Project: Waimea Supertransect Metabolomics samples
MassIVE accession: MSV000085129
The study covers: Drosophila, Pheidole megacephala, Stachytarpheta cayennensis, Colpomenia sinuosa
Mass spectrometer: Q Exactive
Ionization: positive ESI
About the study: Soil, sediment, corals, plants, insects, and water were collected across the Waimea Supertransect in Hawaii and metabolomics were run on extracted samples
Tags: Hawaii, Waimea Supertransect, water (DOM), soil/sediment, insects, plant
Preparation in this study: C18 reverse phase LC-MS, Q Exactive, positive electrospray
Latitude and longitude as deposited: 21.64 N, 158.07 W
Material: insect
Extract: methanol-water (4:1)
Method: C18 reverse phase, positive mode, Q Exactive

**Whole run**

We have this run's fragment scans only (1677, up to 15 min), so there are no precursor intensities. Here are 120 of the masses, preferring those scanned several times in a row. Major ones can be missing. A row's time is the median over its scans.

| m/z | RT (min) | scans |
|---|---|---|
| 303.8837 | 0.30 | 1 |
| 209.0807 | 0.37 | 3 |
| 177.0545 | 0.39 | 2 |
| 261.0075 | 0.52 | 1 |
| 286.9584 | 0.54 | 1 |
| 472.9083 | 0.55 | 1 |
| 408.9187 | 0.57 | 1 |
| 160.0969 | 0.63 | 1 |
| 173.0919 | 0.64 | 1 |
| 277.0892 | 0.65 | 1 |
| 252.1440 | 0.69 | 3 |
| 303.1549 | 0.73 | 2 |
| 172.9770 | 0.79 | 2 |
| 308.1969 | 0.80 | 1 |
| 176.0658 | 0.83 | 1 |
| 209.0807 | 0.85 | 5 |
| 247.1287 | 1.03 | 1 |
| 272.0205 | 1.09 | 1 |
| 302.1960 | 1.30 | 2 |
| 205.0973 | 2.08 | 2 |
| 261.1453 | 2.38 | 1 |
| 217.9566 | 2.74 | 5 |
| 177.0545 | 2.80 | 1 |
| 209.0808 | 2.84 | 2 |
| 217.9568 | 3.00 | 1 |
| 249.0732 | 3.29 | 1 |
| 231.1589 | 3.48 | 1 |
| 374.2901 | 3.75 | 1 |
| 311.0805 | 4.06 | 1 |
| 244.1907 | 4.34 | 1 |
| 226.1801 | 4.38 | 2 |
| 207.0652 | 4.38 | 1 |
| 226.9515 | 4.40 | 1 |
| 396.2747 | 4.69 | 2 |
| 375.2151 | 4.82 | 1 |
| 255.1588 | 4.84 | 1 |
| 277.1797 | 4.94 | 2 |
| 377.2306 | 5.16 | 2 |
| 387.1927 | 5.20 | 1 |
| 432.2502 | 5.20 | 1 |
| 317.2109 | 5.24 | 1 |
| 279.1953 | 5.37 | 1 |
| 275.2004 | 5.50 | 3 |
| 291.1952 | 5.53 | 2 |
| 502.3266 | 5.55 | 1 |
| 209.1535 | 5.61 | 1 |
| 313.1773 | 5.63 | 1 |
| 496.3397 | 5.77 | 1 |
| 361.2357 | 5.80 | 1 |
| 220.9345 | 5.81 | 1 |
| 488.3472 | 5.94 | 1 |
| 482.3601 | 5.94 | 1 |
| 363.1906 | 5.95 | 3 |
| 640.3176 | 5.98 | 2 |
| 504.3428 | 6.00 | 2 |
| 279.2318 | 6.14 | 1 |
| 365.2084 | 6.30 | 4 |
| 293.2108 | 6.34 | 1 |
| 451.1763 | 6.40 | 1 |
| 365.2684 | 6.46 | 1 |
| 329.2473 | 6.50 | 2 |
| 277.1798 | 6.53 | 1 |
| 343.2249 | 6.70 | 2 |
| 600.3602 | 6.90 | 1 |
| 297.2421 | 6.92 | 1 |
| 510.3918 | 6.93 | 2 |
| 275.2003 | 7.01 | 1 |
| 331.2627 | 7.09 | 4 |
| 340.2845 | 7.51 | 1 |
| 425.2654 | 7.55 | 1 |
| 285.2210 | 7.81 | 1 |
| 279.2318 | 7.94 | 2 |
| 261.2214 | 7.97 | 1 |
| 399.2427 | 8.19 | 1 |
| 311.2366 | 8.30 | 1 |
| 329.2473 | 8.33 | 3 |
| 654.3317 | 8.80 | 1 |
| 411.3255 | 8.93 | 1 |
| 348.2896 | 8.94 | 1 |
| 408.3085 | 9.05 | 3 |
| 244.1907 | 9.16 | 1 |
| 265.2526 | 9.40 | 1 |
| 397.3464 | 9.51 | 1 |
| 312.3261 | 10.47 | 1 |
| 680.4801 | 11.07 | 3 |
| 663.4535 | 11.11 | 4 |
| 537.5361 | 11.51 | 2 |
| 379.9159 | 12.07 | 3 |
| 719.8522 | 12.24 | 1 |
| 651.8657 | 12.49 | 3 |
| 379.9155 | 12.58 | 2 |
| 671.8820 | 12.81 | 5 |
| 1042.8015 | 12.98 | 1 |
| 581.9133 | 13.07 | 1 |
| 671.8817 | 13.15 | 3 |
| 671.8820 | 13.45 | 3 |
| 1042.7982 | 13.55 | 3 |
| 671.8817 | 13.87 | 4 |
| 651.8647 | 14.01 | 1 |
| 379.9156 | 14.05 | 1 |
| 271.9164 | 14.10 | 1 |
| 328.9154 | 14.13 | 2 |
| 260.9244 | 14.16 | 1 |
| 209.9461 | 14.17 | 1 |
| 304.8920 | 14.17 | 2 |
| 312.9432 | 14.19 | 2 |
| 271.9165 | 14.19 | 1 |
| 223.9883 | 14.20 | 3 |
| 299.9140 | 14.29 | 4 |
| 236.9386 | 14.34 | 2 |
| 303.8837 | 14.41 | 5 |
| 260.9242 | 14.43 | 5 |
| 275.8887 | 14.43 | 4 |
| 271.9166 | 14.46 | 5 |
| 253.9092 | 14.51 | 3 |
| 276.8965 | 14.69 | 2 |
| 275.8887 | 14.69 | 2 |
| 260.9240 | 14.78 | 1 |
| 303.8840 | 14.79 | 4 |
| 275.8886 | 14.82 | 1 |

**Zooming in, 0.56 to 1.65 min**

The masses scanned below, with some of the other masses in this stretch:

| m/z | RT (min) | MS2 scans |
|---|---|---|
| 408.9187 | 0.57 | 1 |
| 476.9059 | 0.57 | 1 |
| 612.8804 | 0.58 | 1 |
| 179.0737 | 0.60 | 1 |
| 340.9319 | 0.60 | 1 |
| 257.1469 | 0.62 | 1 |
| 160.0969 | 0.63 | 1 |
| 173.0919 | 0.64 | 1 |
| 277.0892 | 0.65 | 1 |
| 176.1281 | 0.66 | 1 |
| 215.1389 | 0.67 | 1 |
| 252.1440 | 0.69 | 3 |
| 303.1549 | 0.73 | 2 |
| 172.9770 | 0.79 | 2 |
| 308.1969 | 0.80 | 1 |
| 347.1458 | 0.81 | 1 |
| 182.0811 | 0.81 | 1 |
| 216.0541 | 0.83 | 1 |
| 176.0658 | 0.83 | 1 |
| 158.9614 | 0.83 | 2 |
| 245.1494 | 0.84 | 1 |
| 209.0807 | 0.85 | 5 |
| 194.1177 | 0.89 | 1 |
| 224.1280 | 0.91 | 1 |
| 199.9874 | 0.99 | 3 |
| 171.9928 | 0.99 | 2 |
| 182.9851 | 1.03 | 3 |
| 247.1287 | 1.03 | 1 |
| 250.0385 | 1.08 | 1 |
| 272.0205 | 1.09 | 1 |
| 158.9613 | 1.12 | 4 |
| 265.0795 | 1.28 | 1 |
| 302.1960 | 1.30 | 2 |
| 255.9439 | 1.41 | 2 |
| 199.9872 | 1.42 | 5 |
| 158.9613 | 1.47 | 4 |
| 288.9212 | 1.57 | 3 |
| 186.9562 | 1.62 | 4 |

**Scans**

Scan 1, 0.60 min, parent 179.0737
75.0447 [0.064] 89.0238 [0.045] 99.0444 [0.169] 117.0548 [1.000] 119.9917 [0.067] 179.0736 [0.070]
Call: [M]+ of C7H15O3S: (4-carboxy-3-hydroxybutyl)-dimethylsulfanium, C[S+](C)CCC(O)CC(=O)O, or an isomer much like it. Confidence 0.96.
Peak assignments:
75.0447 C3H7O2+
89.0238 C3H5O3+
99.0444 C5H7O2+
117.0548 C5H9O3+
179.0736 C7H15O3S+ (precursor)

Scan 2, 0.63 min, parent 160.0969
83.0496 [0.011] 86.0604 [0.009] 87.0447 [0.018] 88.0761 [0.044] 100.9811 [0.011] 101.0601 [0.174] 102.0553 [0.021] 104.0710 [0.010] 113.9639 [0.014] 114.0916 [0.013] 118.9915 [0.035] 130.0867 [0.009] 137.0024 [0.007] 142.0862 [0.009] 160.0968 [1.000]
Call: Formula C7H13NO3, ion [M+H]+. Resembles C2:0 N-Acyl 5-aminovaleric acid (O=C(O)CCCCNC(C)=O) but not peak for peak; possibly an isomer. Belongs to Lipids and lipid-like molecules > Fatty Acyls.
Peak assignments:
83.0496 C5H7O+
86.0604 C4H8NO+
88.0761 C4H10NO+
101.0601 C5H9O2+
102.0553 C4H8NO2+
114.0916 C6H12NO+
130.0867 C6H12NO2+
142.0862 C7H12NO2+
160.0968 C7H14NO3+ (precursor)

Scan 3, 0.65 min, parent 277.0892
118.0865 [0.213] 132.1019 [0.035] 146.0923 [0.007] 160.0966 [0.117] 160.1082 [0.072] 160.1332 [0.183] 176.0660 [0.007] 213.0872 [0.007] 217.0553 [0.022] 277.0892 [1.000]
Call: Ion formula C9H18NaO8+; adduct and structure open. This ion alone may not settle the call.

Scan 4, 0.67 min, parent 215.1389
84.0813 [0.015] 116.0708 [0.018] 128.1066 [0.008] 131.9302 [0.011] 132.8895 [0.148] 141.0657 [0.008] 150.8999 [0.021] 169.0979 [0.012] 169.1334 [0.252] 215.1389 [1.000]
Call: Best ion formula, uncertain: C10H19N2O3+. Confidence 0.79. Class: Carboxylic acids and derivatives.
Peak assignments:
84.0813 C5H10N+
116.0708 C5H10NO2+
169.0979 C8H13N2O2+
169.1334 C9H17N2O+
215.1389 C10H19N2O3+ (precursor)

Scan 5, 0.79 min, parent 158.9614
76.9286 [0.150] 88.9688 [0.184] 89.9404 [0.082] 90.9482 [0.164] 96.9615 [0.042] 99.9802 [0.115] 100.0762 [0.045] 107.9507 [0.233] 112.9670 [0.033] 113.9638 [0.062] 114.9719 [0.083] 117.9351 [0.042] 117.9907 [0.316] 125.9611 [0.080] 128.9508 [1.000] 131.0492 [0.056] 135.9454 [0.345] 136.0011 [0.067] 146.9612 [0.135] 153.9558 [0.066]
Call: Likely salt cluster ion. Confidence 0.80.

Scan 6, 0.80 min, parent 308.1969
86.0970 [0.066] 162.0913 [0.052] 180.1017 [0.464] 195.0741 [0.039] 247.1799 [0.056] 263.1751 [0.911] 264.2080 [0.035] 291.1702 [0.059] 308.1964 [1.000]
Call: Best ion formula, uncertain: C16H26N3O3+. Confidence 0.88.
Peak assignments:
86.0970 C5H12N+
162.0913 C10H12NO+
180.1017 C10H14NO2+
263.1751 C15H23N2O2+
291.1702 C16H23N2O3+
308.1964 C16H26N3O3+ (precursor)

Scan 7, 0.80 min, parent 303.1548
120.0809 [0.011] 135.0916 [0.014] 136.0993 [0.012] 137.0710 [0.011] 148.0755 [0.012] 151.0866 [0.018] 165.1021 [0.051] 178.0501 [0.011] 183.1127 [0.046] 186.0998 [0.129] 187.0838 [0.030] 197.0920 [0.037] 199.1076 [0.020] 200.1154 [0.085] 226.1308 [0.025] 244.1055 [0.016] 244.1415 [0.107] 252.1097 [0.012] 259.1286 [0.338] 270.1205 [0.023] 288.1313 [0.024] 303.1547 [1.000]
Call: Ion C13H23N2O6+, likely [M+H]+ of C13H22N2O6; structure open. Confidence 1.00. Class: Carboxylic acids and derivatives.
Chance of each structure for C13H22N2O6 [M+H]+:
CN=C1CC(O)(CO)CC(NC(C(=O)O)C(C)O)=C1OC 39%
COC1=C(NCC(C)O)CC(O)(CO)CC1=NCC(=O)O 14%
Palythinol, COC1=C(NC(C)CO)CC(O)(CO)CC1=NCC(=O)O 10%
other 37%
Peak assignments:
135.0916 C8H11N2+
151.0866 C8H11N2O+
165.1021 C9H13N2O+
183.1127 C9H15N2O2+
197.0920 C9H13N2O3+
199.1076 C9H15N2O3+
259.1286 C11H19N2O5+
303.1547 C13H23N2O6+ (precursor)

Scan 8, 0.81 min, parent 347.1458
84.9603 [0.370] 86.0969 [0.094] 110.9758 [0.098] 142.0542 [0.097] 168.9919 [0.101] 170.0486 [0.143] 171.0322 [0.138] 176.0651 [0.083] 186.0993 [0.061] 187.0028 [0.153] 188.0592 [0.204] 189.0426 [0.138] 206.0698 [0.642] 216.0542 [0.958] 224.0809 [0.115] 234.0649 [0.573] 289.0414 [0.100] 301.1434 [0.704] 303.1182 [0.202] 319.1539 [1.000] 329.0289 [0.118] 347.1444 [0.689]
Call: Probably not a sample metabolite as such: calcium adduct ion, CaC8H27N4O8+. Confidence 0.51.

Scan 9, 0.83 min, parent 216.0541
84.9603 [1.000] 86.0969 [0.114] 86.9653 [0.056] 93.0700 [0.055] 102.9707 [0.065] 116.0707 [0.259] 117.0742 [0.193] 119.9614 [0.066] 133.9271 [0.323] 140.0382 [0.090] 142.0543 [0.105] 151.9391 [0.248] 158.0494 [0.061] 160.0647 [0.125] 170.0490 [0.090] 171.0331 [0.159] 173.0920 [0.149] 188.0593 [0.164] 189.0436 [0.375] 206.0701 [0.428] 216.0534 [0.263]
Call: Neutral losses: HCN to 189.0436, CO to 188.0593, CH3NO to 171.0331, C2H2O3 to 142.0543.

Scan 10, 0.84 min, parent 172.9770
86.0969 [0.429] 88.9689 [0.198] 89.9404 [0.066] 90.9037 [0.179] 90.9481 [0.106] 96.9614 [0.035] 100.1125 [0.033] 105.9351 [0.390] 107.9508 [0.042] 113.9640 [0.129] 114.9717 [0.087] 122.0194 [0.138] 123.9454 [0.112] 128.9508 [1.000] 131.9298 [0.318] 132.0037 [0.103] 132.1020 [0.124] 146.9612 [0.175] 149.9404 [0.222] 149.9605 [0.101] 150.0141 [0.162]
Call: Likely inorganic or metal-containing ion. Confidence 0.80.

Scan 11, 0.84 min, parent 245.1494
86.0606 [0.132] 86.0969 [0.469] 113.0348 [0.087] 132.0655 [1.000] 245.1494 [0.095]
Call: [M+H]+ of C11H20N2O4; probably CC(C)CC(N)C(=O)N1CC(O)CC1C(=O)O or a near isomer. Confidence 0.70. Class: Carboxylic acids and derivatives.
Peak assignments:
86.0606 C4H8NO+
86.0969 C5H12N+
113.0348 C4H5N2O2+
132.0655 C5H10NO3+
245.1494 C11H21N2O4+ (precursor)

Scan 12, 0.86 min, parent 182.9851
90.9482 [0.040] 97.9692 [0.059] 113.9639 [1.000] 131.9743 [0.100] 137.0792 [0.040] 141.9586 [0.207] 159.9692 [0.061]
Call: Likely inorganic or metal-containing ion. Confidence 0.80.

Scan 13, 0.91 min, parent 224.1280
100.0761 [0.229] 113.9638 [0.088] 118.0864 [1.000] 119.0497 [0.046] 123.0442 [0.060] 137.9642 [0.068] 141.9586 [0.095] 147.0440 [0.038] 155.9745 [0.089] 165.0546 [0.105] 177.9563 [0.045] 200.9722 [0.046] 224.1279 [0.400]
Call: Best ion formula, uncertain: C12H18NO3+. This scan alone may not settle the call. Confidence 0.85.
Peak assignments:
100.0761 C5H10NO+
118.0864 C5H12NO2+
119.0497 C8H7O+
123.0442 C7H7O2+
165.0546 C9H9O3+
224.1279 C12H18NO3+ (precursor)

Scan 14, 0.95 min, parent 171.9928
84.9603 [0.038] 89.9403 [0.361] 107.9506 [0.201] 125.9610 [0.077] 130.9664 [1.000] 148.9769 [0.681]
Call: Likely inorganic or metal-containing ion. Confidence 0.80.

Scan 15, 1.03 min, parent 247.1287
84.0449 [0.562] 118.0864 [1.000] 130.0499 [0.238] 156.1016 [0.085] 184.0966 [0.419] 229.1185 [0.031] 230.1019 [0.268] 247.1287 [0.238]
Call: Likely gamma-glutamylvaline, CC(C)C(NC(=O)CCC(N)C(=O)O)C(=O)O (C10H18N2O5, [M+H]+). Confidence 0.72. Class: Carboxylic acids and derivatives.
Chance of each structure for C10H18N2O5 [M+H]+:
gamma-glutamylvaline, CC(C)C(NC(=O)CCC(N)C(=O)O)C(=O)O 72%
2-amino-5-[[(1S)-1-carboxybutyl]amino]-5-oxopentanoic acid, CCCC(NC(=O)CCC(N)C(=O)O)C(=O)O 8%
other 20%
Peak assignments:
84.0449 C4H6NO+
118.0864 C5H12NO2+ (piece *NC(C(=O)O)C(C)C)
130.0499 C5H8NO3+ (piece *C(=O)CCC(N)C(=O)O)
156.1016 C8H14NO2+
184.0966 C9H14NO3+
230.1019 C10H16NO5+
247.1287 C10H19N2O5+ (precursor)

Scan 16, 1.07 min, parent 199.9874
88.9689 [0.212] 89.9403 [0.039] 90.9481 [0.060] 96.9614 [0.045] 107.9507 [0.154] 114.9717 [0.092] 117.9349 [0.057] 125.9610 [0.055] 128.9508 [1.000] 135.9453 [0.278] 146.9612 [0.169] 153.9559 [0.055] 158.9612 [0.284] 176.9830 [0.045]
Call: Likely inorganic or metal-containing ion. Confidence 0.80.

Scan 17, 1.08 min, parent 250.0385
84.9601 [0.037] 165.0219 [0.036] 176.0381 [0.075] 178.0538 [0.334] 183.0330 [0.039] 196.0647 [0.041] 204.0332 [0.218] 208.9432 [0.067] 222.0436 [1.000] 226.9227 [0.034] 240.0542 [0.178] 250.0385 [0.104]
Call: Probably not a sample metabolite as such: calcium adduct ion, CaC10H12NO4+. Confidence 0.76.

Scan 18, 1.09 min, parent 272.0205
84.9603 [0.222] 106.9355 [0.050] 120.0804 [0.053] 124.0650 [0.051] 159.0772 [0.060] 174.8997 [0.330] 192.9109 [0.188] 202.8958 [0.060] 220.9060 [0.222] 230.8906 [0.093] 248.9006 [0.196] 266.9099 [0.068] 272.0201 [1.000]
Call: Likely inorganic or metal-containing ion. Confidence 0.80.

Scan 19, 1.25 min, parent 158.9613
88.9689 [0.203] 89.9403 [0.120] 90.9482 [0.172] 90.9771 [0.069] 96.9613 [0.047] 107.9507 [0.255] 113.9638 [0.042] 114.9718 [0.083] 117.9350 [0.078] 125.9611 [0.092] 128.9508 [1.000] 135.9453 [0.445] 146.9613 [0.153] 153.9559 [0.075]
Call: Likely salt cluster ion. Confidence 0.80.

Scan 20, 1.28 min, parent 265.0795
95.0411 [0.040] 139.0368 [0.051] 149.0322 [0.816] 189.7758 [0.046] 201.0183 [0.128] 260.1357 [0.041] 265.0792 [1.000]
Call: Likely Thymidine, Cc1cn(C2CC(O)C(CO)O2)c(=O)[nH]c1=O (C10H14N2O5, [M+Na]+). Confidence 0.75. Class: Pyrimidine nucleosides.
Chance of each structure for C10H14N2O5 [M+Na]+:
Thymidine, Cc1cn(C2CC(O)C(CO)O2)c(=O)[nH]c1=O 75%
other 25%
Peak assignments:
139.0368 C5H8NaO3+
149.0322 C5H6N2NaO2+
265.0792 C10H14N2NaO5+ (precursor)

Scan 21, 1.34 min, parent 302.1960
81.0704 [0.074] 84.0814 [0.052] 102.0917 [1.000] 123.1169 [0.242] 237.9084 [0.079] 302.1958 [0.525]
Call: [M+H]+ of C15H27NO5; best candidate, uncertain: CC1(C)CC(OC(=O)CCC(=O)O)CC(C)(C)N1CCO. Confidence 0.65.
Chance of each structure for C15H27NO5 [M+H]+:
CC1(C)CC(OC(=O)CCC(=O)O)CC(C)(C)N1CCO 65%
CC1(C)CC(O)CC(C)(C)N1CCOC(=O)CCC(=O)O 5%
CCON1C(C)(C)CC(OC(=O)CCC(=O)O)CC1(C)C 4%
CC(O)N1C(C)(C)CC(OC(=O)CCC(=O)O)CC1(C)C 3%
other 23%
Peak assignments:
81.0704 C6H9+
84.0814 C5H10N+
102.0917 C5H12NO+
123.1169 C9H15+
302.1958 C15H28NO5+ (precursor)

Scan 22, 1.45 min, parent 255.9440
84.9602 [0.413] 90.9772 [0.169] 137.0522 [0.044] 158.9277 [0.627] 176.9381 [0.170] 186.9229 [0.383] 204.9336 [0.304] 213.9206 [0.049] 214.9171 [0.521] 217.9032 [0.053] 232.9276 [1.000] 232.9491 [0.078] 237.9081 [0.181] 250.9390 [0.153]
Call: Likely inorganic or metal-containing ion. Confidence 0.80.

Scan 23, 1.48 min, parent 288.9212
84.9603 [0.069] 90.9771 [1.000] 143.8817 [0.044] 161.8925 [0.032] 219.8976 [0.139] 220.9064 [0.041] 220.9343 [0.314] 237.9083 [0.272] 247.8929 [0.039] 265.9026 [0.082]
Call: Likely inorganic or metal-containing ion. Confidence 0.80.

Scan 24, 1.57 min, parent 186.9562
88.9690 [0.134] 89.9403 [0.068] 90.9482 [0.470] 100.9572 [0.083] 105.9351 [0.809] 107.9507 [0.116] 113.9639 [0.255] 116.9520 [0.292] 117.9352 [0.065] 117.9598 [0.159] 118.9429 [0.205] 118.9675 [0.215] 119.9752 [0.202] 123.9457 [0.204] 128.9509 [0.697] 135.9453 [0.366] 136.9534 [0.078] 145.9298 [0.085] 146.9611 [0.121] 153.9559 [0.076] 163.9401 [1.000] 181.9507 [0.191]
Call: Likely inorganic or metal-containing ion. Confidence 0.80.

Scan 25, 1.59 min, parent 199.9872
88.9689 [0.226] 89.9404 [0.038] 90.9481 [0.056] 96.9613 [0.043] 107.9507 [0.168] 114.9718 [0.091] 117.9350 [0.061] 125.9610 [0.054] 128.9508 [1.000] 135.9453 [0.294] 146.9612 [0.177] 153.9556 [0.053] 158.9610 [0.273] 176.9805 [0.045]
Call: Likely inorganic or metal-containing ion. Confidence 0.80.

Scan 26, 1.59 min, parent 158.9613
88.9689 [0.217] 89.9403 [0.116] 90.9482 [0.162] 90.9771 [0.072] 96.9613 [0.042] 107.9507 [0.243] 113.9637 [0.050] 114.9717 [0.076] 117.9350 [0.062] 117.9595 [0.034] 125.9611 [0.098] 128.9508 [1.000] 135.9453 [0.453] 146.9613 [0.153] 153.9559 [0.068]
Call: Likely salt cluster ion. Confidence 0.80.

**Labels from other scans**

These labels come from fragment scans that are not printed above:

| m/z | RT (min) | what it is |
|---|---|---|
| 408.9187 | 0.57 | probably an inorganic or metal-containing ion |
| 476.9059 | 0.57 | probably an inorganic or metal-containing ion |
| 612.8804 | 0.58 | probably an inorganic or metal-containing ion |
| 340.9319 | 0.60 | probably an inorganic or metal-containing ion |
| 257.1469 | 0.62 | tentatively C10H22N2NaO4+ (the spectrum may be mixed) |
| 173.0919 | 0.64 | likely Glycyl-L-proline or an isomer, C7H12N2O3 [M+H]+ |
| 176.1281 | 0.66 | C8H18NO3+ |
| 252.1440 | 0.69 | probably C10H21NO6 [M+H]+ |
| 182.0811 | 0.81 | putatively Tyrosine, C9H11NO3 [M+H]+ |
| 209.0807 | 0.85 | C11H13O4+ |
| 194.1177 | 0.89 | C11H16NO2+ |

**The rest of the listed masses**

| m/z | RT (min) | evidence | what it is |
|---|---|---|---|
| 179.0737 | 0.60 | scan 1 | (4-carboxy-3-hydroxybutyl)-dimethylsulfanium or an isomer, C7H15O3S [M]+ |
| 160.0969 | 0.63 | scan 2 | tentatively C2:0 N-Acyl 5-aminovaleric acid or an isomer, C7H13NO3 [M+H]+ |
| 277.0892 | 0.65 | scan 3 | probably C9H18NaO8+ |
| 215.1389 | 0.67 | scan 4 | tentatively C10H19N2O3+ |
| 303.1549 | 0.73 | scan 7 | probably C13H22N2O6 [M+H]+ |
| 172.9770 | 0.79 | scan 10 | probably an inorganic or metal-containing ion |
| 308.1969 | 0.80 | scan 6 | tentatively C16H26N3O3+ |
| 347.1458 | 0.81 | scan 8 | probably a calcium adduct ion |
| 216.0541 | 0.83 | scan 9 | unknown |
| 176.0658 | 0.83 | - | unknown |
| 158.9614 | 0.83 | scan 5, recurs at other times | probably a salt cluster ion (perhaps background, or a peak's tail) |
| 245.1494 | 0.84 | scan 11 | likely CC(C)CC(N)C(=O)N1CC(O)CC1C(=O)O or an isomer, C11H20N2O4 [M+H]+ |
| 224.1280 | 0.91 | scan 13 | tentatively C12H18NO3+ |
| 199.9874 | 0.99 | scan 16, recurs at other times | probably an inorganic or metal-containing ion (perhaps background, or a peak's tail) |
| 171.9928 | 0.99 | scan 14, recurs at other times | probably an inorganic or metal-containing ion (perhaps background, or a peak's tail) |
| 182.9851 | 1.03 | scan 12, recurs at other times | probably an inorganic or metal-containing ion (perhaps background, or a peak's tail) |
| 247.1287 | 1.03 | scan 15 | likely gamma-glutamylvaline, C10H18N2O5 [M+H]+ |
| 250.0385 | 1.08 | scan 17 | probably a calcium adduct ion |
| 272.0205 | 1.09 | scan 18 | probably an inorganic or metal-containing ion |
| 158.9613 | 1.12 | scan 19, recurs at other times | probably a salt cluster ion (perhaps background, or a peak's tail) |
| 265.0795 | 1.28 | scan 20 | likely Thymidine, C10H14N2O5 [M+Na]+ |
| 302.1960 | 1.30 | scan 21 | tentatively CC1(C)CC(OC(=O)CCC(=O)O)CC(C)(C)N1CCO, C15H27NO5 [M+H]+, usually a lab contaminant |
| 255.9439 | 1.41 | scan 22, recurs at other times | probably an inorganic or metal-containing ion (perhaps background, or a peak's tail) |
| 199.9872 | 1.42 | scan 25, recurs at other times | probably an inorganic or metal-containing ion (perhaps background, or a peak's tail) |
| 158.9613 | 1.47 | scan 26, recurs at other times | probably a salt cluster ion (perhaps background, or a peak's tail) |
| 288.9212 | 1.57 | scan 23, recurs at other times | probably an inorganic or metal-containing ion (perhaps background, or a peak's tail) |
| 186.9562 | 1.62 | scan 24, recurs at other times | probably an inorganic or metal-containing ion (perhaps background, or a peak's tail) |